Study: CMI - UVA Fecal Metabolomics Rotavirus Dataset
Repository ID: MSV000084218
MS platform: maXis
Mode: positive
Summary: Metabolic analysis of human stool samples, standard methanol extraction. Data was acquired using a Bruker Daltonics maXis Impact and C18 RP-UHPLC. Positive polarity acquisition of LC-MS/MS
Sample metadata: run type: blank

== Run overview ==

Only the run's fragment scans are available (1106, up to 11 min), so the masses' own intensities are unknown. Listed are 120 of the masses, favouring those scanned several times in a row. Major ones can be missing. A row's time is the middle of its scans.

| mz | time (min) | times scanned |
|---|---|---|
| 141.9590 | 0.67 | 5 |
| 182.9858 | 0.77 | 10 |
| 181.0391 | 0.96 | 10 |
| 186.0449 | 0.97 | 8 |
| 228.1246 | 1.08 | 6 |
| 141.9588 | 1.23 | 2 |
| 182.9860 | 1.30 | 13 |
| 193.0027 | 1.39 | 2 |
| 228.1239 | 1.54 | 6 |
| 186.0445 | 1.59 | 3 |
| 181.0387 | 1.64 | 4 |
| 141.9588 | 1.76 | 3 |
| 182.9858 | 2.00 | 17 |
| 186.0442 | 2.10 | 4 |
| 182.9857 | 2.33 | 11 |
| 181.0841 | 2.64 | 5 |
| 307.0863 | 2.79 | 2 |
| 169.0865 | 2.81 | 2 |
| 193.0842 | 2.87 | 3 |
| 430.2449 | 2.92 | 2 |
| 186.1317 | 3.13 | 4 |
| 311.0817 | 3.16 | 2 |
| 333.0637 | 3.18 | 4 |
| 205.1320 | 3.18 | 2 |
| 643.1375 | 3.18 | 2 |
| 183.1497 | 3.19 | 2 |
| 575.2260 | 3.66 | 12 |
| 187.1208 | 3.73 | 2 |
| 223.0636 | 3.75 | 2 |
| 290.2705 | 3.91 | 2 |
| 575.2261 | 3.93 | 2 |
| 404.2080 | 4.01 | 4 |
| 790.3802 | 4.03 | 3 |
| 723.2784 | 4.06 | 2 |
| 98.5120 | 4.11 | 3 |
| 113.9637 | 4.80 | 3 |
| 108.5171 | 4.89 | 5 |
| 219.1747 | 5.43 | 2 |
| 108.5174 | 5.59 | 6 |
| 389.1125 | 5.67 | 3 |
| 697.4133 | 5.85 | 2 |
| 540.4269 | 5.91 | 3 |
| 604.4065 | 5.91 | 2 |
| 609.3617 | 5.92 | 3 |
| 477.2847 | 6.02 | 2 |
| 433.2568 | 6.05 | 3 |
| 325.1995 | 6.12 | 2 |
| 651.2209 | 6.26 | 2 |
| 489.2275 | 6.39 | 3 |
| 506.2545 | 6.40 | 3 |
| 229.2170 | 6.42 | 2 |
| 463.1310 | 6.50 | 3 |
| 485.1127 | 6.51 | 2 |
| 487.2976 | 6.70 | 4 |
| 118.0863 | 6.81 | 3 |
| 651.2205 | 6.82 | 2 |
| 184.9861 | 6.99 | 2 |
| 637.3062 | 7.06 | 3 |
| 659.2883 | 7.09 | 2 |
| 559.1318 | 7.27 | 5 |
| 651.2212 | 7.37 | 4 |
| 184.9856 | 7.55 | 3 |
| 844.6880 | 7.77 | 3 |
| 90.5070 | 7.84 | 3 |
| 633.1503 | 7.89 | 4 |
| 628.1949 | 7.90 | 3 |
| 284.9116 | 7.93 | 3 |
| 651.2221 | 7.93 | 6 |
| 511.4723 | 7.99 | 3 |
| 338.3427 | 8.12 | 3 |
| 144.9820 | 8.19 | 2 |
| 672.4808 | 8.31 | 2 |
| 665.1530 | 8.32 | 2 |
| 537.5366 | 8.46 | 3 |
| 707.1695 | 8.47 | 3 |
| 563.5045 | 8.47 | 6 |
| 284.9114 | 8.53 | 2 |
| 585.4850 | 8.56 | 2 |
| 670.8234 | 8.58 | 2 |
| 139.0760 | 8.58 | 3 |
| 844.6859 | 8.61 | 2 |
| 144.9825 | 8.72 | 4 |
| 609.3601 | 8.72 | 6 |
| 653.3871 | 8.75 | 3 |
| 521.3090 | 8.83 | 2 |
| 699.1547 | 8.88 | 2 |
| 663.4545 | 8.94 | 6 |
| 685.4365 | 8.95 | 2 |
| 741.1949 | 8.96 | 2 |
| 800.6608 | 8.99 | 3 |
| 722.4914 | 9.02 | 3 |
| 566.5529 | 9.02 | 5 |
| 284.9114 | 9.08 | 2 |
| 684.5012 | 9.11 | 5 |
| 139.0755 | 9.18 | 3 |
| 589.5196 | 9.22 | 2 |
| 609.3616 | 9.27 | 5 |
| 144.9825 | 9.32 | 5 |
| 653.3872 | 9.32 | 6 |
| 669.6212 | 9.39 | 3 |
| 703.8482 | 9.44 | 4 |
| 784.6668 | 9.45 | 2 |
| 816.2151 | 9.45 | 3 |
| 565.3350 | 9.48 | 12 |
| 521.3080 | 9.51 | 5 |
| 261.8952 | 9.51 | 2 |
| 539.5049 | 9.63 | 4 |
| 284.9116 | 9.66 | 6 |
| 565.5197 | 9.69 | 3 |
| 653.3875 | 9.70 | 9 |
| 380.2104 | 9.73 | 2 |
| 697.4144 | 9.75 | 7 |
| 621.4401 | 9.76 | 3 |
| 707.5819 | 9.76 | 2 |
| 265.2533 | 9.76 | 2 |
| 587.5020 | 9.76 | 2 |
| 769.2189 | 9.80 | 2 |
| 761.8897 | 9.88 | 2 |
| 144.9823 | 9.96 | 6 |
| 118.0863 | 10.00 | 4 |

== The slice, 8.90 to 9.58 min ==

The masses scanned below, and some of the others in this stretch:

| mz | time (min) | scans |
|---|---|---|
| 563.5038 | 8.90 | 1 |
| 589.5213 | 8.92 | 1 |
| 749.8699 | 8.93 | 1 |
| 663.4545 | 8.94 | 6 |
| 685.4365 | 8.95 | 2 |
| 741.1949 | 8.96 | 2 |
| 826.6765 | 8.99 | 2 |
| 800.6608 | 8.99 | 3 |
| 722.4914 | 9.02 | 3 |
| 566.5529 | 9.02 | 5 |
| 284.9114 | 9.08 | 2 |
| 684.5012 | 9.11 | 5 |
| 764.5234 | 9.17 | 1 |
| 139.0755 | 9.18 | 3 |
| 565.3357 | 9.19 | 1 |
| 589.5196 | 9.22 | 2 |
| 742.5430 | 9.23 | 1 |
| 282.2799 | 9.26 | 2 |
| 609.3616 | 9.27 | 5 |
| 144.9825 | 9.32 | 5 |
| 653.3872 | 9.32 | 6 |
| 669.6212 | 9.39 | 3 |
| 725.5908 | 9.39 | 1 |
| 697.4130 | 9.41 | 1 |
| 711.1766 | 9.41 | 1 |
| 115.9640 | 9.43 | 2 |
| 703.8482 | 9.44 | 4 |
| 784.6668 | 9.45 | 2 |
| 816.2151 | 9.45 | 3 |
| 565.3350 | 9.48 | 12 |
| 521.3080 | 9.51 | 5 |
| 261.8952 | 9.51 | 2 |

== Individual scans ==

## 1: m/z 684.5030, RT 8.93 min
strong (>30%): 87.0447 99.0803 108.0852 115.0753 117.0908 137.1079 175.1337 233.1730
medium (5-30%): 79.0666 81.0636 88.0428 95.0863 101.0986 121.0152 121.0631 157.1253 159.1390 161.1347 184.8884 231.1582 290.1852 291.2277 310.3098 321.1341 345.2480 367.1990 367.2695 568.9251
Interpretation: Small ions: 159.1390 C9H19O2+, 137.1079 C8H13N2+, 95.0863 C7H11+, 87.0447 C4H7O2+. No confident formula. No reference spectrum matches.

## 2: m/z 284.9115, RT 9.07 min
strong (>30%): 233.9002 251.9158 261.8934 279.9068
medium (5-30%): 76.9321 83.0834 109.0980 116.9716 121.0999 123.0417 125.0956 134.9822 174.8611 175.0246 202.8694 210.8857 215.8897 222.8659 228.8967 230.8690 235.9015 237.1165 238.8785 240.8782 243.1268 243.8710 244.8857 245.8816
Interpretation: Likely inorganic or metal-containing ion.

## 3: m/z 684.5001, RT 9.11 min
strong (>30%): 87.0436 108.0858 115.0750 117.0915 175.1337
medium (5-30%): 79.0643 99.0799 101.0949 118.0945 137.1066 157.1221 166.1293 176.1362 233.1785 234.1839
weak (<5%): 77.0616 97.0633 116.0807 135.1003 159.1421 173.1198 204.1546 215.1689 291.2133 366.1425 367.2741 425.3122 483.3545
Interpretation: Small ions: 117.0915 C6H13O2+, 87.0436 C4H7O2+. No confident formula. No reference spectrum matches.

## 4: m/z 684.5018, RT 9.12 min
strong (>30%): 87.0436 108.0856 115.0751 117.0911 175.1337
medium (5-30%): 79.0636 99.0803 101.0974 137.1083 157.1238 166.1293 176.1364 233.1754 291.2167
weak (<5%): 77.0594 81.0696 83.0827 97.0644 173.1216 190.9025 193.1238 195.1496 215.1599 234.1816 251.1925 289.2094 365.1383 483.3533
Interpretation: Small ions: 137.1083 C8H13N2+, 87.0436 C4H7O2+. No confident formula. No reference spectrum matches.

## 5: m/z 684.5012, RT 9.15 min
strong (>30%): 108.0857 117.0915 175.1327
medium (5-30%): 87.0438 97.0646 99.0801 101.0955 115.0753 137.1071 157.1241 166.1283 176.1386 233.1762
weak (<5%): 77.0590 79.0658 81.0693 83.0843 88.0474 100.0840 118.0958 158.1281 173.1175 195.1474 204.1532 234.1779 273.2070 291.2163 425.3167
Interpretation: Small ions: 137.1071 C8H13N2+, 117.0915 C6H13O2+, 87.0438 C4H7O2+. No confident formula. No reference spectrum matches.

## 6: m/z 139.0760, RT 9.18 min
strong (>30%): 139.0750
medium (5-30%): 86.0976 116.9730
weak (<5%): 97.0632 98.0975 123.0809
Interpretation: Small ions: 123.0809 C8H11O+. No confident formula. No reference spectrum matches.

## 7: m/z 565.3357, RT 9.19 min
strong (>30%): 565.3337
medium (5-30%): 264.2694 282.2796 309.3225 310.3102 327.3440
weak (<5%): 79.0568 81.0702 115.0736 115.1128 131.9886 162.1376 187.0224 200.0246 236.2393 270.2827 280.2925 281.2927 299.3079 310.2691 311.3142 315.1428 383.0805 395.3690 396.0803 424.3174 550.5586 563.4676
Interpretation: Losses from the precursor: C2H8NO4P to 424.3174. Small ions: 115.1128 C7H15O+, 81.0702 C6H9+. No confident formula. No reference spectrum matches.

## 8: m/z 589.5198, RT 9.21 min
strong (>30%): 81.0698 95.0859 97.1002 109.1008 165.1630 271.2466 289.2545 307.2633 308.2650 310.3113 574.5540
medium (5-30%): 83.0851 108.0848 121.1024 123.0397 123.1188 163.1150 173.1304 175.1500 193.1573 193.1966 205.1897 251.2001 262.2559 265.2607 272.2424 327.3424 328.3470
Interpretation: Best ion formula, uncertain: C38H69O4+.

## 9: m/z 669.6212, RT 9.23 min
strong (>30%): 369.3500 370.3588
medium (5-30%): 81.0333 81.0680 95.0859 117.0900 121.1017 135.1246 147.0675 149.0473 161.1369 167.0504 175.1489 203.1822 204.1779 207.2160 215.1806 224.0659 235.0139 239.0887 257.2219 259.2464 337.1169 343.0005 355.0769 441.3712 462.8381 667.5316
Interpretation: Likely formula C45H80O3 ([M+H]+, ion C45H81O3+).

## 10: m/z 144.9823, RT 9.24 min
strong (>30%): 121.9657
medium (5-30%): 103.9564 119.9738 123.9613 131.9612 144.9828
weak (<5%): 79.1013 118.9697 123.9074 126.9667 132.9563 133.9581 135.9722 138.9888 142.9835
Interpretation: Likely inorganic or metal-containing ion.

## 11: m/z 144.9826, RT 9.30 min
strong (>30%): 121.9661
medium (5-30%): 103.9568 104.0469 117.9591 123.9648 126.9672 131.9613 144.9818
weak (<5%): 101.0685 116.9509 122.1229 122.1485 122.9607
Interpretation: Likely inorganic or metal-containing ion.

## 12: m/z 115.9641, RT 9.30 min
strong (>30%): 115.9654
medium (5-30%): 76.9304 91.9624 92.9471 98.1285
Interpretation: Likely inorganic or metal-containing ion.

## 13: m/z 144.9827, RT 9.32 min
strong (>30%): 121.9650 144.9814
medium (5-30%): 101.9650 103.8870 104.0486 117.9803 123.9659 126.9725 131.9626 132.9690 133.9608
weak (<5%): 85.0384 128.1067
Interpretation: Likely inorganic or metal-containing ion.

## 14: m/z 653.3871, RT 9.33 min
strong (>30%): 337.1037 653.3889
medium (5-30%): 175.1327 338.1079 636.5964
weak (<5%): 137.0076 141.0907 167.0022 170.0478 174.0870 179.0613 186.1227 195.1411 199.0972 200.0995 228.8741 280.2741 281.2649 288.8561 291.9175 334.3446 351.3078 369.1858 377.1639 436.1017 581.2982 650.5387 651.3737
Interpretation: Small ions: 174.0870 C6H12N3O3+. No confident formula. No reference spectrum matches.

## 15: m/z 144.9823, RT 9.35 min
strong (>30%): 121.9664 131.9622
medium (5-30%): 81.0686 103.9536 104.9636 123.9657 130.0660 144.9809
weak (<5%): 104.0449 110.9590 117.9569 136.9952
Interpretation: Likely inorganic or metal-containing ion.

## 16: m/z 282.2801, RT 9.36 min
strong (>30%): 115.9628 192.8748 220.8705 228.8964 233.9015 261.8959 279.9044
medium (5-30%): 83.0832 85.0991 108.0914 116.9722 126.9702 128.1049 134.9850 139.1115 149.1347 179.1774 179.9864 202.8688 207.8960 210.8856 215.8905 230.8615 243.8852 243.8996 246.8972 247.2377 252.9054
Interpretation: Best ion formula, uncertain: C18H36NO+. Much of the strong signal is not assigned to this ion.

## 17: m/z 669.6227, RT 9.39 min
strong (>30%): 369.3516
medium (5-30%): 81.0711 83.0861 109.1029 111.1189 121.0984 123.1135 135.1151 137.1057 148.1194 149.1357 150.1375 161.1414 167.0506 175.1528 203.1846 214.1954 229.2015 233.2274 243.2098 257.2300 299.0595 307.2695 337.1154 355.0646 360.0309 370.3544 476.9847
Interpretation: Best ion formula, uncertain: C45H81O3+. This scan alone may not settle the call.
Peak formulas, by exact mass:
  81.0711: C6H9+
  83.0861: C6H11+
  233.2274: C17H29+
  369.3516: C27H45+
Possible structures for C45H80O3 [M+H]+ (probability):
  0.22 CCCCCCC(O)CCCCCCCCCCC(=O)OC1CCC2(C)C(=CCC3C2CCC2(C)C(C(C)CCCC(C)C)CCC32)C1
  0.08 CC(C)CCCC(C)C1CCC2C3CC=C4CC(OC(=O)CCCCCCCCCCCCCCCCCO)CCC4(C)C3CCC12C
  0.06 CCCCCCCCCCCCCCCCCOC(=O)OC1CCC2(C)C(=CCC3C2CCC2(C)C(C(C)CCCC(C)C)CCC32)C1
  0.64 something else

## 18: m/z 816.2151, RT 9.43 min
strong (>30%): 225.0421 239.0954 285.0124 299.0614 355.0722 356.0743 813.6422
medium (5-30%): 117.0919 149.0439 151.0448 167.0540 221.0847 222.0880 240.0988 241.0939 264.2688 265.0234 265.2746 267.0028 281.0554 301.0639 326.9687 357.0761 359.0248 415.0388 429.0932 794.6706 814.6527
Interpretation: Likely siloxane background ion.

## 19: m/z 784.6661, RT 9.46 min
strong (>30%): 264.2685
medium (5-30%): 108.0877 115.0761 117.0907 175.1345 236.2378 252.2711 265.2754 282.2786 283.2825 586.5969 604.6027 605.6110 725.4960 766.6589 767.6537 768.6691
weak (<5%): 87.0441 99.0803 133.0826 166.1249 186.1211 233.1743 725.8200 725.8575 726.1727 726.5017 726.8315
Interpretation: Fragments are those of a hexosylceramide. Mass fits HexCer 18:1;O2/22:0, C46H89NO8, as [M+H]+.
Peak formulas, by exact mass:
  87.0441: C4H7O2+
  115.0761: C6H11O2+
  117.0907: C6H13O2+
  236.2378: C16H30N+
  264.2685: C18H34N+
  282.2786: C18H36NO+
  586.5969: C40H76NO+
  604.6027: C40H78NO2+
  766.6589: C46H88NO7+ (loss of H2O)

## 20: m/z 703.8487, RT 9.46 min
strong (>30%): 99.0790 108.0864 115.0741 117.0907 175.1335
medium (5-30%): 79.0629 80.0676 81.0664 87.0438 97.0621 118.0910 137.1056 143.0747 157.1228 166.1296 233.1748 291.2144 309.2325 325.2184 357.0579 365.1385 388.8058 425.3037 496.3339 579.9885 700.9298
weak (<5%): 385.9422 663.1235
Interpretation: Small ions: 157.1228 C9H17O2+, 87.0438 C4H7O2+. No confident formula. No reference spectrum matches.

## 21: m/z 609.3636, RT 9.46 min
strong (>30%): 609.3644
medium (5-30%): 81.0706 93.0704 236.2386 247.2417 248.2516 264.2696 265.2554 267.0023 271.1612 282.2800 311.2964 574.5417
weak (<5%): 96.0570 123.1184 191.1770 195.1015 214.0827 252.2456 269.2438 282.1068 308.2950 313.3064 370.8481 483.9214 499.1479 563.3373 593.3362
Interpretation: Small ions: 93.0704 C7H9+, 81.0706 C6H9+. No confident formula. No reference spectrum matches.

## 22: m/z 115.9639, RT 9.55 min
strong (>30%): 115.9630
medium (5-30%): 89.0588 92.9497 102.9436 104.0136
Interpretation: Likely inorganic or metal-containing ion. This scan alone may not settle the call.

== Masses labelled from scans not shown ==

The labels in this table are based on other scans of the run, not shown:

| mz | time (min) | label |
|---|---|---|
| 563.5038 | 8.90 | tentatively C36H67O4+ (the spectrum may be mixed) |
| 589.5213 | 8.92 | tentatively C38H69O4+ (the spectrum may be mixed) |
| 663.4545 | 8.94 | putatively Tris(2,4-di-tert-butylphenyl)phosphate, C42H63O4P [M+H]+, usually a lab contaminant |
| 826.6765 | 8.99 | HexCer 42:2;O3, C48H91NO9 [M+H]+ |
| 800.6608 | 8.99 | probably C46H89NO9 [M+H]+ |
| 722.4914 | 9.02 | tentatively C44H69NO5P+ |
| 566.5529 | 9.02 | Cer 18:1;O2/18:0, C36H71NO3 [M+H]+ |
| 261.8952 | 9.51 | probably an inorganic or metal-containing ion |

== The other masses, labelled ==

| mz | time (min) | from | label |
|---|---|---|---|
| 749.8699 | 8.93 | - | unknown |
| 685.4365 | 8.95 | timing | probably [M+Na]+ of the molecule that gives 663.4545 (putatively Tris(2,4-di-tert-butylphenyl)phosphate), usually a lab contaminant |
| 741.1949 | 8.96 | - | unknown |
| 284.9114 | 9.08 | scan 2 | probably an inorganic or metal-containing ion |
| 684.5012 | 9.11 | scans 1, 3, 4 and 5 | unknown |
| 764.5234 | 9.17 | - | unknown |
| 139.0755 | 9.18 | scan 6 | unknown |
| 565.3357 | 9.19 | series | probably a PEG-type polymer or detergent, one of a series with steps of C2H4O |
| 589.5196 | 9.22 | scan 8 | tentatively C38H69O4+ |
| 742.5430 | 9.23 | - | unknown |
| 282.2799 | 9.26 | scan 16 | tentatively C18H36NO+ (the spectrum may be mixed) |
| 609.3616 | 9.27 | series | probably a PEG-type polymer or detergent, one of a series with steps of C2H4O |
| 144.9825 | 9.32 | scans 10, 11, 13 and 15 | probably an inorganic or metal-containing ion |
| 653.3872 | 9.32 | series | probably a PEG-type polymer or detergent, one of a series with steps of C2H4O |
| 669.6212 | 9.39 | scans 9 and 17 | probably C45H80O3 [M+H]+ |
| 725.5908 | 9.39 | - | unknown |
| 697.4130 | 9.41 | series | probably a PEG-type polymer or detergent, one of a series with steps of C2H4O |
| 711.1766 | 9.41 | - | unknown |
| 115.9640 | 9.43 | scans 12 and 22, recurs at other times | probably an inorganic or metal-containing ion (perhaps background, or a peak's tail) |
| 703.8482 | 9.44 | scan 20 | unknown |
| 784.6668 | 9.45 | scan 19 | HexCer 18:1;O2/22:0, C46H89NO8 [M+H]+ |
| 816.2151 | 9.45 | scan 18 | probably a siloxane background ion |
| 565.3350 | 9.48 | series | probably a PEG-type polymer or detergent, one of a series with steps of C2H4O |
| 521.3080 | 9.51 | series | probably a PEG-type polymer or detergent, one of a series with steps of C2H4O |

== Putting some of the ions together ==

- At 8.94 min, 2 masses probably come from one molecule, putatively Tris(2,4-di-tert-butylphenyl)phosphate (C42H63O4P), usually a lab contaminant: 663.4545 [M+H]+ and 685.4365 [M+Na]+.